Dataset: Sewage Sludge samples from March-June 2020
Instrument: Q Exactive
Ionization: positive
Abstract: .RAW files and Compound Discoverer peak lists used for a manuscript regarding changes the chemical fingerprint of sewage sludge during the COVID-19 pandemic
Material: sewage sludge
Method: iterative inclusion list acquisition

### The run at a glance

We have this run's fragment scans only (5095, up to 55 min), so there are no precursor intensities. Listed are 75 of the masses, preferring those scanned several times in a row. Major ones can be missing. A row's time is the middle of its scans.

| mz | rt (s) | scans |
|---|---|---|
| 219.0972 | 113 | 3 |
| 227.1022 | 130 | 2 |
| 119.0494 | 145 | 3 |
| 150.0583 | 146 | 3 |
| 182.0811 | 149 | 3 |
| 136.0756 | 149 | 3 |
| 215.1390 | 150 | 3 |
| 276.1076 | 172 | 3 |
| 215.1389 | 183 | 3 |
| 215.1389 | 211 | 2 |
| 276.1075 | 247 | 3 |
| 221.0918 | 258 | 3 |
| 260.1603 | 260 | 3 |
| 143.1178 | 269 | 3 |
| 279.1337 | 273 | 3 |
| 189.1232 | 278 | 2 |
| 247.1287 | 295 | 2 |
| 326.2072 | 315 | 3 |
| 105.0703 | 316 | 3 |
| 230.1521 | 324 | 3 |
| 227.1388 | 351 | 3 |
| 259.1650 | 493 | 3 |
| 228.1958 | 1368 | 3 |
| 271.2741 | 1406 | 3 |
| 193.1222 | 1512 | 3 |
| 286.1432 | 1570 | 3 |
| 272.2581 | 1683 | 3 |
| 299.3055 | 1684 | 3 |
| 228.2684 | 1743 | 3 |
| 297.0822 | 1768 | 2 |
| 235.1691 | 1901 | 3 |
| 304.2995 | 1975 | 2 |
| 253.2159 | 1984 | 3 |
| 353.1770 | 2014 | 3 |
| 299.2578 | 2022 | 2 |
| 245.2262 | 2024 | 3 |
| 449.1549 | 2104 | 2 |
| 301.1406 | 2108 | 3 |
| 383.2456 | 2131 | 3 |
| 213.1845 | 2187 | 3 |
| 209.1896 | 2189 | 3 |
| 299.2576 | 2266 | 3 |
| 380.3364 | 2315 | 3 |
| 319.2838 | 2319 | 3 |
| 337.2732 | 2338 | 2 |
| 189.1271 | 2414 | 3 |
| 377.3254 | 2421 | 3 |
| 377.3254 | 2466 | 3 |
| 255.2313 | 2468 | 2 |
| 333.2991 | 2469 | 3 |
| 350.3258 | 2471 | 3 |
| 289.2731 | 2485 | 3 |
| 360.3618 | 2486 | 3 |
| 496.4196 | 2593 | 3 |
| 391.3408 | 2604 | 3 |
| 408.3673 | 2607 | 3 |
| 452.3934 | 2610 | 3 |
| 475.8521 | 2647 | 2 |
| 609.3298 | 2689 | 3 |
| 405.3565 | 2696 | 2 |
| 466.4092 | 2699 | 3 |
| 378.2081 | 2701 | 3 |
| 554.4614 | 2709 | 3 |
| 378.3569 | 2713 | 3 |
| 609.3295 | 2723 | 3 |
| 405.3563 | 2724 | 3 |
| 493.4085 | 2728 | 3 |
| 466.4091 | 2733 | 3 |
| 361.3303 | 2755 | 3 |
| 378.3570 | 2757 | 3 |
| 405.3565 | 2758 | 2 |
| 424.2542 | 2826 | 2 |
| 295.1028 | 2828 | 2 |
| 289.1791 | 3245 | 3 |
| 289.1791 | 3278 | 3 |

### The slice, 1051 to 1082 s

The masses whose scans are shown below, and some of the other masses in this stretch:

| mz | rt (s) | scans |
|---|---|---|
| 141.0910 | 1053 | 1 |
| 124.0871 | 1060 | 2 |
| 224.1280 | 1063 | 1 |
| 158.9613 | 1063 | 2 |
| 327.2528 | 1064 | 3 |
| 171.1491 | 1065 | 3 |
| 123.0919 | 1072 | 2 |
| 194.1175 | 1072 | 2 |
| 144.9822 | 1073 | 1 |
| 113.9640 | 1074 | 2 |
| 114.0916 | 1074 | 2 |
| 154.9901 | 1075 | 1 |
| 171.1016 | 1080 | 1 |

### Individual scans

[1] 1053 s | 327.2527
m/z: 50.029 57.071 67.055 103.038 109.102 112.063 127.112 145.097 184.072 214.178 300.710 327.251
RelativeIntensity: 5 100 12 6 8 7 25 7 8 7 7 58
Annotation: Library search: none. Formula: undetermined. Low-mass fragments fit 127.112 C8H15O+, 109.102 C8H13+.

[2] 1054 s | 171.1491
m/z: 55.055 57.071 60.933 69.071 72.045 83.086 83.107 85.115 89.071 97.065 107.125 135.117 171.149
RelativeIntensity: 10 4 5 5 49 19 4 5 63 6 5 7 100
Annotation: Likely formula C9H18N2O ([M+H]+, ion C9H19N2O+). Estimated probability 0.88.
Annotated peaks: 171.149 C9H19N2O+ precursor | 97.065 C6H9O+ loss of C3H10N2 | 89.071 C3H9N2O+ loss of C6H10 | 83.086 C6H11+ loss of C3H8N2O | 72.045 C3H6NO+ loss of C6H13N | 69.071 C5H9+ loss of C4H10N2O | 57.071 C4H9+ loss of C5H10N2O | 55.055 C4H7+ loss of C5H12N2O
Ranked candidates for C9H18N2O [M+H]+: 3-Cyclohexyl-1,1-dimethylurea, CN(C)C(=O)NC1CCCCC1: 0.27 | not listed: 0.73

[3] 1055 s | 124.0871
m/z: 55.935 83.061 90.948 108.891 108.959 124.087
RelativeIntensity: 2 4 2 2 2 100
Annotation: Best ion formula, uncertain: C6H10N3+. A better scan would help confirm this.

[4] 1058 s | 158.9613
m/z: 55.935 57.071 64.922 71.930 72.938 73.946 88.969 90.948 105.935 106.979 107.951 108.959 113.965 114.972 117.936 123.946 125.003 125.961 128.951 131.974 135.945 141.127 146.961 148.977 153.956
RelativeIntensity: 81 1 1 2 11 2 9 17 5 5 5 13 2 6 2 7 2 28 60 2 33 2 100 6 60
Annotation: Reads as salt cluster ion. Estimated probability 0.80.

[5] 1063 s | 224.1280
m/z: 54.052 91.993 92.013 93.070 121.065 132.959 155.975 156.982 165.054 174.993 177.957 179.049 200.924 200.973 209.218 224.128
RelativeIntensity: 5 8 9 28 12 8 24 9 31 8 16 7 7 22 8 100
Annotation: Best ion formula, uncertain: C12H18NO3+.

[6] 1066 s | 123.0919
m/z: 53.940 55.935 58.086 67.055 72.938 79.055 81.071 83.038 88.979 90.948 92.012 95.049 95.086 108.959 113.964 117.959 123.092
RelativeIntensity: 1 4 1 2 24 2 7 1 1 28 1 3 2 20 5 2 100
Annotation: Best ion formula, uncertain: C7H11N2+. The call may need more than this one scan.

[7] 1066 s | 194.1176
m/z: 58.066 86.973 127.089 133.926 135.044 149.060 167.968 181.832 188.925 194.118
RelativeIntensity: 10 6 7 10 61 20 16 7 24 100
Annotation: Composition C11H16NO2+; not identified further. Estimated probability 0.99.
Annotated peaks: 194.118 C11H16NO2+ precursor | 149.060 C9H9O2+ loss of C2H7N | 135.044 C8H7O2+ loss of C3H9N | 58.066 C3H8N+ loss of C8H8O2
Ranked candidates for C11H15NO2 [M+H]+: 3,4-Methylenedioxy-N-methylamphetamine (MDMA), CNC(C)Cc1ccc2c(c1)OCO2: 0.42 | 1,3-Benzodioxolylbutanamine, CCC(N)Cc1ccc2c(c1)OCO2: 0.07 | Lobivine, CN(C)CCc1ccc2c(c1)OCO2: 0.06 | 3,4-Methylenedioxyphentermine, CC(C)(N)Cc1ccc2c(c1)OCO2: 0.04 | not listed: 0.41

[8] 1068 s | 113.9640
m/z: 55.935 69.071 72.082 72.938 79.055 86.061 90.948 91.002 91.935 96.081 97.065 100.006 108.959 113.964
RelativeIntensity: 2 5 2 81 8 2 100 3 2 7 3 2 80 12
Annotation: Likely iron adduct ion: FeC2H4NO+. Estimated probability 0.97.

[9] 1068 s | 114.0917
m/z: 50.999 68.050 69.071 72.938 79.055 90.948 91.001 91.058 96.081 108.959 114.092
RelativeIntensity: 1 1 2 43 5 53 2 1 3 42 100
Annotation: Best ion formula, uncertain: C6H12NO+. Some main peaks are unassigned, so the spectrum may be mixed.

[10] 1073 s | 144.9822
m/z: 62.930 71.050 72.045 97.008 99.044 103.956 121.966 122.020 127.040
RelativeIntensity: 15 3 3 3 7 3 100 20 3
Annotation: Reads as inorganic or metal-containing ion. Estimated probability 0.80.

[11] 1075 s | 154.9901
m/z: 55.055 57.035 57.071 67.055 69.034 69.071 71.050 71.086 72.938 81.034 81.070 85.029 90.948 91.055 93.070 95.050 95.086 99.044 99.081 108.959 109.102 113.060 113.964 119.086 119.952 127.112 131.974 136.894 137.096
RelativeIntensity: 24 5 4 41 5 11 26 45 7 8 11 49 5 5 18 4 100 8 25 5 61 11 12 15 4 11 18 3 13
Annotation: Reads as inorganic or metal-containing ion. A better scan would help confirm this. Estimated probability 0.78.

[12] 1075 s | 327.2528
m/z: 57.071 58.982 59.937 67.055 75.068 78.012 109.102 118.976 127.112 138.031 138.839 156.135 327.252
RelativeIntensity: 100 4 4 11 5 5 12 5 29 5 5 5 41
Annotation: Best ion formula, uncertain: C19H35O4+.
Annotated peaks: 327.252 C19H35O4+ precursor | 127.112 C8H15O+ | 109.102 C8H13+ | 67.055 C5H7+ | 57.071 C4H9+

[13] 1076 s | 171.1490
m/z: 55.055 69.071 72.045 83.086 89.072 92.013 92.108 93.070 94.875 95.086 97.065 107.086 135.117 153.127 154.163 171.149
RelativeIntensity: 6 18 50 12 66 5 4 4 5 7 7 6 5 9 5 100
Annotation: Tentatively 3-Cyclohexyl-1,1-dimethylurea, CN(C)C(=O)NC1CCCCC1 (C9H18N2O, [M+H]+). Estimated probability 0.60.
Annotated peaks: 171.149 C9H19N2O+ precursor | 107.086 C8H11+ | 97.065 C6H9O+ loss of C3H10N2 | 95.086 C7H11+ loss of C2H8N2O | 93.070 C7H9+ | 89.072 C3H9N2O+ loss of C6H10 | 83.086 C6H11+ loss of C3H8N2O | 72.045 C3H6NO+ loss of C6H13N | 69.071 C5H9+ loss of C4H10N2O | 55.055 C4H7+ loss of C5H12N2O
Ranked candidates for C9H18N2O [M+H]+: 3-Cyclohexyl-1,1-dimethylurea, CN(C)C(=O)NC1CCCCC1: 0.60 | not listed: 0.40

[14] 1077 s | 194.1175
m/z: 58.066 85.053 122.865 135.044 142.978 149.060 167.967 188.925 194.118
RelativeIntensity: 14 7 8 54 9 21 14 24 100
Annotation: Composition C11H16NO2+; not identified further. Estimated probability 0.99.
Annotated peaks: 194.118 C11H16NO2+ precursor | 149.060 C9H9O2+ loss of C2H7N | 135.044 C8H7O2+ loss of C3H9N | 58.066 C3H8N+ loss of C8H8O2
Ranked candidates for C11H15NO2 [M+H]+: 3,4-Methylenedioxy-N-methylamphetamine (MDMA), CNC(C)Cc1ccc2c(c1)OCO2: 0.41 | 1,3-Benzodioxolylbutanamine, CCC(N)Cc1ccc2c(c1)OCO2: 0.07 | Lobivine, CN(C)CCc1ccc2c(c1)OCO2: 0.06 | 3,4-Methylenedioxyphentermine, CC(C)(N)Cc1ccc2c(c1)OCO2: 0.04 | not listed: 0.42

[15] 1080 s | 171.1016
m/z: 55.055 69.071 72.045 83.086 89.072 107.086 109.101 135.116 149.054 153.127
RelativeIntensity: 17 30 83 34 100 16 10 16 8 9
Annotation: Composition C9H15O3+; not identified further. A better scan would help confirm this.

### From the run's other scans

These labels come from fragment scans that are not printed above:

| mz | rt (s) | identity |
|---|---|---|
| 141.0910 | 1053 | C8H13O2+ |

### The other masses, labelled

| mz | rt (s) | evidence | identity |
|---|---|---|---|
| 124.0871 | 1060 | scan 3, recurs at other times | tentatively C6H10N3+ (perhaps background, or a peak's tail) |
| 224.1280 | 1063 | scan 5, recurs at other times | tentatively C12H18NO3+ (perhaps background, or a peak's tail) |
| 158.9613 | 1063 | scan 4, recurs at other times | probably a salt cluster ion (perhaps background, or a peak's tail) |
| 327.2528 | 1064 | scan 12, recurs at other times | tentatively C19H35O4+ (perhaps background, or a peak's tail) |
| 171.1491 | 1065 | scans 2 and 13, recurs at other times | tentatively 3-Cyclohexyl-1,1-dimethylurea, C9H18N2O [M+H]+ (perhaps background, or a peak's tail) |
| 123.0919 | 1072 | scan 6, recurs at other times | tentatively C7H11N2+ (perhaps background, or a peak's tail) |
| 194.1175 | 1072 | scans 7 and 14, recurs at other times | C11H16NO2+ (perhaps background, or a peak's tail) |
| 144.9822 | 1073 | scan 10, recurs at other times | probably an inorganic or metal-containing ion (perhaps background, or a peak's tail) |
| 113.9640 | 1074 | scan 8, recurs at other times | probably an iron adduct ion (perhaps background, or a peak's tail) |
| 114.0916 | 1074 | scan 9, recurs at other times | tentatively C6H12NO+ (the spectrum may be mixed) (perhaps background, or a peak's tail) |
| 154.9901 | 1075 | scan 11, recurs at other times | probably an inorganic or metal-containing ion (perhaps background, or a peak's tail) |
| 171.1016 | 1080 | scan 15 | probably C9H15O3+ |